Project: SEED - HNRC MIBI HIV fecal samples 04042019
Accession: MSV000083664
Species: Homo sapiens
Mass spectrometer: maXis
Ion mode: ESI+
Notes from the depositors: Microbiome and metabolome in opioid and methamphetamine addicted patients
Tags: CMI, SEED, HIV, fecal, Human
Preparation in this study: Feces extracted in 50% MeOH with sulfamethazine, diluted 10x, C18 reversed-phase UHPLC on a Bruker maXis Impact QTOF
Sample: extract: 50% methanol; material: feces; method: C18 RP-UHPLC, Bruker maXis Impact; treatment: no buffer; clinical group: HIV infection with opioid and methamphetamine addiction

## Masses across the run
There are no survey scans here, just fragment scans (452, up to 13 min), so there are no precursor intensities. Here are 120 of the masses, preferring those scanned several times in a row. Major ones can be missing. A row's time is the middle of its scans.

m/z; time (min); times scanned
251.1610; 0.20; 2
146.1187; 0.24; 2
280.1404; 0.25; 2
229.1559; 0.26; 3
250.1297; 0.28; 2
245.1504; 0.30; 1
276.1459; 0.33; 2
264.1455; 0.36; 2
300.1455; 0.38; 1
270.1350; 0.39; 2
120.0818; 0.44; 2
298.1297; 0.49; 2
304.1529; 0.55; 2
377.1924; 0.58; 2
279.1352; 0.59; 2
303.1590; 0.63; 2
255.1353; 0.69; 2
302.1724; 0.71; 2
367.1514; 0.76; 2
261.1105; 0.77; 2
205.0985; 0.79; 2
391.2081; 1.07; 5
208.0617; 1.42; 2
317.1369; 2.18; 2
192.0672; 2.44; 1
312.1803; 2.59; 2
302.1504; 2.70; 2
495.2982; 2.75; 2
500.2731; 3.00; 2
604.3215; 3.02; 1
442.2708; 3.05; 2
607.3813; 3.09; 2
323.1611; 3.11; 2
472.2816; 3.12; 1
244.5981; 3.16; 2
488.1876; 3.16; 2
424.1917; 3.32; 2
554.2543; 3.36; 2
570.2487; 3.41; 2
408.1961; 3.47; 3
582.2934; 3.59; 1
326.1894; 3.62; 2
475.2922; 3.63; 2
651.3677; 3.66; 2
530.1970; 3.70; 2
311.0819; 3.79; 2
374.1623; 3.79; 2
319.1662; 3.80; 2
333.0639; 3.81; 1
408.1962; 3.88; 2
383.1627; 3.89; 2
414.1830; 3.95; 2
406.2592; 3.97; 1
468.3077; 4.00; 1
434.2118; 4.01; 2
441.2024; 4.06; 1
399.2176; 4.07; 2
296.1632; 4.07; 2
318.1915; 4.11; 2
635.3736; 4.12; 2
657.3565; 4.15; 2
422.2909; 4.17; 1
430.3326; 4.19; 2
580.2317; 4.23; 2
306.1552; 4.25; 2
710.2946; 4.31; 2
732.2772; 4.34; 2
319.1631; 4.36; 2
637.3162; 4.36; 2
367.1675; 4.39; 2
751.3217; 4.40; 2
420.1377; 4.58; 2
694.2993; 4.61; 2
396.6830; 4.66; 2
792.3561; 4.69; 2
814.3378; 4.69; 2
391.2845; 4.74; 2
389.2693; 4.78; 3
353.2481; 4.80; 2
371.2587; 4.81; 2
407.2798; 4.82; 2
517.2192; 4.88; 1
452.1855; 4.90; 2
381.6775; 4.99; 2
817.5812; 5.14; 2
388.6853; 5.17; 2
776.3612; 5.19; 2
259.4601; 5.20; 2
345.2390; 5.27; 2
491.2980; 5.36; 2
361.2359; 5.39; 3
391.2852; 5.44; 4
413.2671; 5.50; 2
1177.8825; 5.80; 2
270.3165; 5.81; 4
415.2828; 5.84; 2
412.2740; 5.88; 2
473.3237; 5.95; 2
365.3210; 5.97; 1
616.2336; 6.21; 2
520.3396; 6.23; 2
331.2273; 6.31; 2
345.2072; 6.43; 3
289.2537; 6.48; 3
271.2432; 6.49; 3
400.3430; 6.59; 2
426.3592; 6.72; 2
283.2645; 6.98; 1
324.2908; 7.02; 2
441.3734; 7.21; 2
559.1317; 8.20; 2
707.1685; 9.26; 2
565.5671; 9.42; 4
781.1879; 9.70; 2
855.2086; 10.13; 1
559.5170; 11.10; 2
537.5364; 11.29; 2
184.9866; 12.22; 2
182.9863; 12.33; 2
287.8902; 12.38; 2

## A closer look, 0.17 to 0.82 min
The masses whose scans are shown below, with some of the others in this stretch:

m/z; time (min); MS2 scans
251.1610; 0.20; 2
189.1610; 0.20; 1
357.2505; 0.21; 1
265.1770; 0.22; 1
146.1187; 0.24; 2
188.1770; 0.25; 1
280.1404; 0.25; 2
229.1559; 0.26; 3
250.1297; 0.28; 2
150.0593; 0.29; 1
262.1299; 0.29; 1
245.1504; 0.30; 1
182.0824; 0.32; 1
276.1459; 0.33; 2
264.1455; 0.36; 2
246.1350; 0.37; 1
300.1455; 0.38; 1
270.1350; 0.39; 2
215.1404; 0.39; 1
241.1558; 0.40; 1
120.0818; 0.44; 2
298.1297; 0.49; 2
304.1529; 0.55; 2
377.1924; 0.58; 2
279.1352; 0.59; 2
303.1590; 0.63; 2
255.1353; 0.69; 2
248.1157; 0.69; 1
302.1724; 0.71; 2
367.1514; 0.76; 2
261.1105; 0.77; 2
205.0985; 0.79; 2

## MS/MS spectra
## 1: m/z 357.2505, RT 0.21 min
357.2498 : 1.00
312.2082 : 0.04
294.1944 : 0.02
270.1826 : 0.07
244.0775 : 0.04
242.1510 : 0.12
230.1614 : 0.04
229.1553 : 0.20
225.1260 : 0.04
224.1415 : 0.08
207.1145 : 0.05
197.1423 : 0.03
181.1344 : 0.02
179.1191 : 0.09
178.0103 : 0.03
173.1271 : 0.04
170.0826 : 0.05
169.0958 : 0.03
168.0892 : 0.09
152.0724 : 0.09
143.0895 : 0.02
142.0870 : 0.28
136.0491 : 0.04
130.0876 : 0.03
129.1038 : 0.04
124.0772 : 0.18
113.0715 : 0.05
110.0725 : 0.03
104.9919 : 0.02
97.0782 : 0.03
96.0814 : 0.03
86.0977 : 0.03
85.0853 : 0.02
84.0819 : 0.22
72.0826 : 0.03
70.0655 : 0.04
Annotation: Tentative composition C17H33N4O4+. The call may need more than this one scan. Confidence 0.53.

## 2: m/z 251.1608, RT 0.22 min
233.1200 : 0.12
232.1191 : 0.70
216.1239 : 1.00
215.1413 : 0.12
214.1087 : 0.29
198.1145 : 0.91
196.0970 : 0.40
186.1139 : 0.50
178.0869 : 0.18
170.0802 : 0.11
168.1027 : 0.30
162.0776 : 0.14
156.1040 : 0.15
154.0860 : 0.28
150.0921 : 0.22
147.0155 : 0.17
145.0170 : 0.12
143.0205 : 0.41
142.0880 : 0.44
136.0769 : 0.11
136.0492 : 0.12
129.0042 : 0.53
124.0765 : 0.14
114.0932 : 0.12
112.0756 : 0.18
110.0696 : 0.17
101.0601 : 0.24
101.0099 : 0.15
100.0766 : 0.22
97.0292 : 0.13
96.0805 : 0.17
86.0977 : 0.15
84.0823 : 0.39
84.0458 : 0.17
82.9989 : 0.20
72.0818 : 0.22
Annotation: C10H23N2O5+; most likely C10H22N2O5 as [M+H]+. No structure assigned. A better scan would help confirm this. Confidence 0.92.
Possible structures for C10H22N2O5 [M+H]+ (probability):
NCCCCNCC(=O)C(O)C(O)C(O)CO (in silico): 0.09
NCCCCNCC1(O)OCC(O)C(O)C1O (in silico): 0.06
NCCCCNC(C=O)C(O)C(O)C(O)CO (in silico): 0.03
something else: 0.82

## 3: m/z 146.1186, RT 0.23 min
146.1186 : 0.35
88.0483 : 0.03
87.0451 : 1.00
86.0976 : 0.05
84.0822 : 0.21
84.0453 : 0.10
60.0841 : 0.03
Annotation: Tentatively Acetylcholine, CC(=O)OCC[N+](C)(C)C (C7H16NO2, [M]+). Confidence 0.56.
Possible structures for C7H16NO2 [M]+ (probability):
Acetylcholine, CC(=O)OCC[N+](C)(C)C: 0.56
Deoxycarnitine, C[N+](C)(C)CCCC(=O)O: 0.09
something else: 0.35

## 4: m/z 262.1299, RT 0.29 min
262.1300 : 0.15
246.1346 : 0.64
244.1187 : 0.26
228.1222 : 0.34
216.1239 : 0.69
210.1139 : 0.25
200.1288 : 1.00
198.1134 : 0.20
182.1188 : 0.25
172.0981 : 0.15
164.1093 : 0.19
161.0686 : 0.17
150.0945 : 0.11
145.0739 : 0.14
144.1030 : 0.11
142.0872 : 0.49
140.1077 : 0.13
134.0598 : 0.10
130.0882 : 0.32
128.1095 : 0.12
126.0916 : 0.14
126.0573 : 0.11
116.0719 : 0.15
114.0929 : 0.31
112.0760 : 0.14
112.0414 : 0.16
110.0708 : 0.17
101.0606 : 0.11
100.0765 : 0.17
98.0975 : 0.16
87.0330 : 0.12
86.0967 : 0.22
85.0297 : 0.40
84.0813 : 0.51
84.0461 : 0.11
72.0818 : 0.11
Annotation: Tentative composition C11H20NO6+. Confidence 0.89.

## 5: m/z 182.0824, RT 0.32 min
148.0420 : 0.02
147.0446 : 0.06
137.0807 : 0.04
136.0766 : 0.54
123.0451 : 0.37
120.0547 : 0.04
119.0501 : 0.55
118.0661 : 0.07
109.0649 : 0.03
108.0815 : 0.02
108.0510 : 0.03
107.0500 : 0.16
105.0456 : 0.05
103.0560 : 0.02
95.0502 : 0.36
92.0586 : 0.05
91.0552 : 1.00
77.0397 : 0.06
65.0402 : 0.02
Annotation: Neutral formula C9H11NO3 ([M+H]+); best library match Tyrosine, SMILES NC(Cc1ccc(O)cc1)C(=O)O. (Organic acids and derivatives / Carboxylic acids and derivatives)

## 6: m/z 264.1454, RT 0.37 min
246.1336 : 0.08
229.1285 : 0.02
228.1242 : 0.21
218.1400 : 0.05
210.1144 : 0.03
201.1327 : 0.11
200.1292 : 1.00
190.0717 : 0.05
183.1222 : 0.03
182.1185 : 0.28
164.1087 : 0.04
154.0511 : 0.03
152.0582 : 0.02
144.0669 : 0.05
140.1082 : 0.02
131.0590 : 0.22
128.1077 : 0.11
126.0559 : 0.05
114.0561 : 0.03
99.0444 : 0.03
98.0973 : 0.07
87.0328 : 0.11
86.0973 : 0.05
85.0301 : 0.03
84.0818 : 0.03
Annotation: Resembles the [M+H]+ spectrum of a known compound (CC(C)(C)C(N)C(=O)OCC(=O)C(O)C(O)C(O)CO, m/z 294.1547); the precursor differs by -CH2O. That gives C11H21NO6 ([M+H]+). The scaffold is a hypothesis.

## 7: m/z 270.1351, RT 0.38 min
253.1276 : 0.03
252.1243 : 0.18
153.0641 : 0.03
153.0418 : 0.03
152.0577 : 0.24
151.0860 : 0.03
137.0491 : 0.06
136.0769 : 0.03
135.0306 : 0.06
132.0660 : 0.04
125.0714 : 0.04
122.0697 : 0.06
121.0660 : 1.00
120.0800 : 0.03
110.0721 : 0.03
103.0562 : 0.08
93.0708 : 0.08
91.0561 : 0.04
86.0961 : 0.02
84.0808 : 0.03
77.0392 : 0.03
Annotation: Tentative composition C13H20NO5+. A better scan would help confirm this. Confidence 0.81.

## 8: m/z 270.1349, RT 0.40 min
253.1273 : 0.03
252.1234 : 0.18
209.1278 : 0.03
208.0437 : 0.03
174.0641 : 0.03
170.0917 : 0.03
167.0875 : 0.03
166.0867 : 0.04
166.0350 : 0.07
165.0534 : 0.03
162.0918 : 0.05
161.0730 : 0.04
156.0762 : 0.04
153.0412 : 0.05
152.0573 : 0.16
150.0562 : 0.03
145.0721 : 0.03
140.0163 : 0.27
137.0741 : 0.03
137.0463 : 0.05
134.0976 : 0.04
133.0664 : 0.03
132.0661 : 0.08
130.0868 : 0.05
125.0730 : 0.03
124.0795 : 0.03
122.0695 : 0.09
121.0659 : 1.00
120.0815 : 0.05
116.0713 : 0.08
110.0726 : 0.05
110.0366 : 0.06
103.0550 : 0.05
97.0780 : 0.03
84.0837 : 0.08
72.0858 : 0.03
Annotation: Tentative composition C13H20NO5+. A better scan would help confirm this. Confidence 0.89.

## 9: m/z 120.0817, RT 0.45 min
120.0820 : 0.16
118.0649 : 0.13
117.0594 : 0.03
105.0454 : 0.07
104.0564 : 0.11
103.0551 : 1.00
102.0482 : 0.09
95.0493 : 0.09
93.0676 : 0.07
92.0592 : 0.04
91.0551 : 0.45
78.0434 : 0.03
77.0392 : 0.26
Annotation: Composition C8H10N+; not identified further. Confidence 1.00.

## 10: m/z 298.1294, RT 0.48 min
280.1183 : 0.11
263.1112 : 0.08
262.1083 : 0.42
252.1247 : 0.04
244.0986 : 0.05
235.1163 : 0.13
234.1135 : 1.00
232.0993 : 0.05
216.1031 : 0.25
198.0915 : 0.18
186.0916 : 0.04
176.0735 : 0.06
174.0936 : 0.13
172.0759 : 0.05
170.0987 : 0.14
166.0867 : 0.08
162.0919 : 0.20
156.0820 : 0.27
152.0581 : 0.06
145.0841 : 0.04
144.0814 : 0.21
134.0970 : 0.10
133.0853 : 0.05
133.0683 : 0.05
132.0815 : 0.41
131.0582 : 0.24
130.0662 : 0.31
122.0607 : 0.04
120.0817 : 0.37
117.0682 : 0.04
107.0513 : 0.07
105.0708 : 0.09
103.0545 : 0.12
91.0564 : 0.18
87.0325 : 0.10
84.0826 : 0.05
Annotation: C14H20NO6+; most likely C14H19NO6 as [M+H]+. No structure assigned. Confidence 0.99. Likely class: Carboxylic acids and derivatives.
Possible structures for C14H19NO6 [M+H]+ (probability):
O=C(O)C(Cc1ccccc1)NCC1(O)OCC(O)C1O: 0.28
O=CC(NC(Cc1ccccc1)C(=O)O)C(O)C(O)CO (in silico): 0.05
O=C(O)C(Cc1ccccc1)N=CC(O)C(O)C(O)CO (in silico): 0.03
something else: 0.64

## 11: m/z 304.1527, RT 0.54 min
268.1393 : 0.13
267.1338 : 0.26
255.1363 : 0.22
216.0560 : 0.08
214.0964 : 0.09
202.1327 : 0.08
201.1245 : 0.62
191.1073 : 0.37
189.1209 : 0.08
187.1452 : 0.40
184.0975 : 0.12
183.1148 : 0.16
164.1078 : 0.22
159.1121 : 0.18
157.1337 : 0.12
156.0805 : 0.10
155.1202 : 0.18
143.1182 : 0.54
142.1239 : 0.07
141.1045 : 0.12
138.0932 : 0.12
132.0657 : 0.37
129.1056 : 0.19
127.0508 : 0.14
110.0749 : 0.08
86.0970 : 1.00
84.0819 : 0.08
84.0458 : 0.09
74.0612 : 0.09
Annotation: Tentative composition C12H22N3O6+. The call may need more than this one scan. Confidence 0.72.

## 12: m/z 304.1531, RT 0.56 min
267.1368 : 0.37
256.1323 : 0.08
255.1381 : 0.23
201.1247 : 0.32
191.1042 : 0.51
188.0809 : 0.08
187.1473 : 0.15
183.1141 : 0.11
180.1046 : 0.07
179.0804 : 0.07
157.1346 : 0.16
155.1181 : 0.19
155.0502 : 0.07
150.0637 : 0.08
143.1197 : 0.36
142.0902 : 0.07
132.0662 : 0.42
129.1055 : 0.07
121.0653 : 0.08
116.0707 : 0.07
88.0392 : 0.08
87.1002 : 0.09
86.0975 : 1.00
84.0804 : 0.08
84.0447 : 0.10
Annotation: Fragments with one fitting formula: 143.1197 C7H15N2O+, 132.0662 C5H10NO3+, 86.0975 C5H12N+, 84.0804 C5H10N+, 84.0447 C4H6NO+. Possible markers: 86.0975 (leucine or isoleucine immonium).

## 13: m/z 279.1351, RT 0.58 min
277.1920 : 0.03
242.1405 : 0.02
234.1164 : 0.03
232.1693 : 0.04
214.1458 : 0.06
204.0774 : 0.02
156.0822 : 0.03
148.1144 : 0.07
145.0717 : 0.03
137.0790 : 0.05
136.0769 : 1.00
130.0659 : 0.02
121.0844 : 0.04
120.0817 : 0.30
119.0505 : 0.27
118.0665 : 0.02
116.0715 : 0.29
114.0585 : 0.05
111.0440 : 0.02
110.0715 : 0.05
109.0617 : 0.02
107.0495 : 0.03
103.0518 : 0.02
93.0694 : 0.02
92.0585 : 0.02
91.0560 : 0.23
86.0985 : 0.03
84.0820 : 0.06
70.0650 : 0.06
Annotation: Fragment formulas: 136.0769 C8H10NO+, 120.0817 C8H10N+, 116.0715 C5H10NO2+. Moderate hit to tyrosyl-proline, NC(Cc1ccc(O)cc1)C(=O)N1CCCC1C(=O)O; C14H18N2O4 as [M+H]+. The formula is firmer than the structure. Compound class: Organic acids and derivatives / Carboxylic acids and derivatives.

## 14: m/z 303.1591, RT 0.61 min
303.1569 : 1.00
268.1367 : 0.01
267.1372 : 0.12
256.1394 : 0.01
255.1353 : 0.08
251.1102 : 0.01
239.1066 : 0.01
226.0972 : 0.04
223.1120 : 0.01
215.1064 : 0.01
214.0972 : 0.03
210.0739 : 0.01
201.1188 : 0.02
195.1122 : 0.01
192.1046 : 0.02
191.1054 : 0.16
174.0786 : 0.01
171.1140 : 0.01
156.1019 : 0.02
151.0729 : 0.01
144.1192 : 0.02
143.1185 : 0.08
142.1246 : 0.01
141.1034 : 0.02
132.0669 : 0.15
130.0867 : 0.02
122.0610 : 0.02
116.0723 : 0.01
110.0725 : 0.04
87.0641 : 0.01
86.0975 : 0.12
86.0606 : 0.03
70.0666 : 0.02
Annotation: Tentative composition C14H19N6O2+. A better scan would help confirm this. Confidence 0.73.
Possible structures for C14H18N6O2 [M+H]+ (probability):
Nc1nc(NC2CC2)c2ncn(C=C3CC3(CO)CO)c2n1: 0.20
C=CCNc1nc(N)nc2c1ncn2C=C1CC1(CO)CO: 0.03
something else: 0.77

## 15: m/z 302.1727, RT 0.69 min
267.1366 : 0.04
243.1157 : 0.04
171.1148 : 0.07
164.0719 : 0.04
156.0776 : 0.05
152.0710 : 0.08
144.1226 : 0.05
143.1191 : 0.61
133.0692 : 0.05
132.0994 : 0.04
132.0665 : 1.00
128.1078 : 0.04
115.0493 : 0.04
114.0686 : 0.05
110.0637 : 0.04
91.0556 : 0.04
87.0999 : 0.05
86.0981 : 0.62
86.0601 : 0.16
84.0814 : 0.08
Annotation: C13H24N3O5+; most likely C13H23N3O5 as [M+H]+. No structure assigned. Confidence 0.92. Likely class: Carboxylic acids and derivatives. A better scan would help confirm this.
Possible structures for C13H23N3O5 [M+H]+ (probability):
CC(C)CC(NC(=O)CN)C(=O)N1CC(O)CC1C(=O)O: 0.24
CCC(C)C(NC(=O)CN)C(=O)N1CC(O)CC1C(=O)O (in silico): 0.06
something else: 0.70

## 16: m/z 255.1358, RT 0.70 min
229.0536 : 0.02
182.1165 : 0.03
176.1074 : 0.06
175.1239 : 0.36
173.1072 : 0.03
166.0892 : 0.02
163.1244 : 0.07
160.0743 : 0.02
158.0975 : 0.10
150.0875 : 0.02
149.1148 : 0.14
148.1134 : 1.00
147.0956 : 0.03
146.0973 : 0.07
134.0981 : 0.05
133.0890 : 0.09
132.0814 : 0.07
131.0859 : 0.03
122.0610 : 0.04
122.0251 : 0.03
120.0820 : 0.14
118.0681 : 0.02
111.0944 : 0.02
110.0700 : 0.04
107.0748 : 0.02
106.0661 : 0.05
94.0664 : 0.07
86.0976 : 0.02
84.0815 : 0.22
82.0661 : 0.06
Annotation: Peaks explained: 175.1239 C11H15N2+, 148.1134 C10H14N+, 84.0815 C5H10N+. C12H19N2O4+; most likely C12H18N2O4 as [M+H]+. No structure assigned. Confidence 0.90.

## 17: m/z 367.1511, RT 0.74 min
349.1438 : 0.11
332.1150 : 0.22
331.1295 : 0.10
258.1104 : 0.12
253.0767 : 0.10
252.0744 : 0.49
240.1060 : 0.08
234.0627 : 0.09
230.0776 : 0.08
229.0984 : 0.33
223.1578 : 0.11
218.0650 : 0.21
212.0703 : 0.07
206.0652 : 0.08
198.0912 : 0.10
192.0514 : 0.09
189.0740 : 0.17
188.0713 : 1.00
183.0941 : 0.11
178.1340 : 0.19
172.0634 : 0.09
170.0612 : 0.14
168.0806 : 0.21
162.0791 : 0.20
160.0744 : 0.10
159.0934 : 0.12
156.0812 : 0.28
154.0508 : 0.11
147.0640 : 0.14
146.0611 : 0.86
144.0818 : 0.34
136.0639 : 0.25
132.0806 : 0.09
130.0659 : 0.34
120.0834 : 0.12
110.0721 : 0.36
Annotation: Assigned ions: 188.0713 C11H10NO2+, 146.0611 C9H8NO+, 144.0818 C10H10N+, 130.0659 C9H8N+. [M+H]+ of C17H22N2O7; probably 1-beta-D-Glucopyranosyl-L-tryptophan, NC(Cc1cn(C2OC(CO)C(O)C(O)C2O)c2ccccc12)C(=O)O or a near isomer. Confidence 0.78.
Possible structures for C17H22N2O7 [M+H]+ (probability):
1-beta-D-Glucopyranosyl-L-tryptophan, NC(Cc1cn(C2OC(CO)C(O)C(O)C2O)c2ccccc12)C(=O)O: 0.47
Tryptophan 2-C-mannoside, NC(Cc1c(C2OC(CO)C(O)C(O)C2O)[nH]c2ccccc12)C(=O)O: 0.09
NC(Cc1c[nH]c2ccccc12)C(=O)OC1C(O)OC(CO)C(O)C1O: 0.04
something else: 0.40

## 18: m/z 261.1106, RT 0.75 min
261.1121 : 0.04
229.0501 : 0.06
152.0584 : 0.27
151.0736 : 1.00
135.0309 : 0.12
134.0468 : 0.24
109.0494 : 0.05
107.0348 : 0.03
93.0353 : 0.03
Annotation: Assigned ions: 152.0584 C5H6N5O+, 135.0309 C5H3N4O+, 134.0468 C5H4N5+. C11H13N6O2+; most likely C11H12N6O2 as [M+H]+. No structure assigned. Confidence 0.78.
Possible structures for C11H12N6O2 [M+H]+ (probability):
Nc1nc(N)c2ncn(C3C=CC(C(=O)O)C3)c2n1 (in silico): 0.19
something else: 0.81

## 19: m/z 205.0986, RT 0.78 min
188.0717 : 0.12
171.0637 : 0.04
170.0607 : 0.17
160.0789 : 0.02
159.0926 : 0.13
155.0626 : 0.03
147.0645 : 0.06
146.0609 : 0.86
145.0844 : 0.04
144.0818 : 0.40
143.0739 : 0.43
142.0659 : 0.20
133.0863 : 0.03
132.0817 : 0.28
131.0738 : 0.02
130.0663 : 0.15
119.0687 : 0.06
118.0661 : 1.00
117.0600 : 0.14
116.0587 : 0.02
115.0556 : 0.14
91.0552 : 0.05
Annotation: Neutral formula C11H12N2O2 ([M+H]+); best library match Tryptophan, SMILES NC(Cc1c[nH]c2ccccc12)C(=O)O.

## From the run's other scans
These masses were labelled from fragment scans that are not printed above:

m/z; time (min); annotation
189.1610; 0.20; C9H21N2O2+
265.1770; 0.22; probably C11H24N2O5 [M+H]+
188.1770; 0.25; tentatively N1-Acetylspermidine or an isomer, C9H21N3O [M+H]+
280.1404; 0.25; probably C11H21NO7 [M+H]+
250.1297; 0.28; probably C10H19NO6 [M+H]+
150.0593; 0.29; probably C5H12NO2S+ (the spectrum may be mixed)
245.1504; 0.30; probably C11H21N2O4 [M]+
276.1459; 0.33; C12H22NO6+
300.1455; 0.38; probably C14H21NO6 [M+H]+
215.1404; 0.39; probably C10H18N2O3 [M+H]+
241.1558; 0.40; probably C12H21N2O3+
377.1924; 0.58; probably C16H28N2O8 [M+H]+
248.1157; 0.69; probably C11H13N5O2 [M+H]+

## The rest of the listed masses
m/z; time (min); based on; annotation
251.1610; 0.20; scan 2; probably C10H22N2O5 [M+H]+
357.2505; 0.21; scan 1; tentatively C17H33N4O4+
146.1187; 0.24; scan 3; tentatively Acetylcholine, C7H16NO2 [M]+
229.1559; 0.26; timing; probably [M+H-2H2O]+ of the molecule that gives 265.1770 (C11H24N2O5)
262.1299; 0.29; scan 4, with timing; probably [M+H-H2O]+ of the molecule that gives 280.1404 (C11H21NO7)
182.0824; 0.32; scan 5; putatively Tyrosine, C9H11NO3 [M+H]+
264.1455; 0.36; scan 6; probably C11H21NO6 [M+H]+
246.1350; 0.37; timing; probably [M+H-H2O]+ of the molecule that gives 264.1455 (C11H21NO6)
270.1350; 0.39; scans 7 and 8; tentatively C13H20NO5+
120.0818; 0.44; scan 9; C8H10N+
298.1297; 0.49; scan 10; probably C14H19NO6 [M+H]+
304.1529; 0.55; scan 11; tentatively C12H22N3O6+
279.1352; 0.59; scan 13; tentatively tyrosyl-proline or an isomer, C14H18N2O4 [M+H]+
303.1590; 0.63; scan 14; tentatively C14H19N6O2+
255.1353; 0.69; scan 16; probably C12H18N2O4 [M+H]+
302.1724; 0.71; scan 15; probably C13H23N3O5 [M+H]+
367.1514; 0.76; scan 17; likely 1-beta-D-Glucopyranosyl-L-tryptophan or an isomer, C17H22N2O7 [M+H]+
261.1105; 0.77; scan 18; probably C11H12N6O2 [M+H]+
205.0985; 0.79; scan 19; putatively Tryptophan, C11H12N2O2 [M+H]+

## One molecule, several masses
- At 0.22 min, 2 masses probably come from one molecule, C11H24N2O5: 265.1770 [M+H]+ and 229.1559 [M+H-2H2O]+.
- At 0.25 min, 2 masses probably come from one molecule, C11H21NO7: 280.1404 [M+H]+ and 262.1299 [M+H-H2O]+.
- At 0.36 min, 2 masses probably come from one molecule, C11H21NO6: 264.1455 [M+H]+ and 246.1350 [M+H-H2O]+.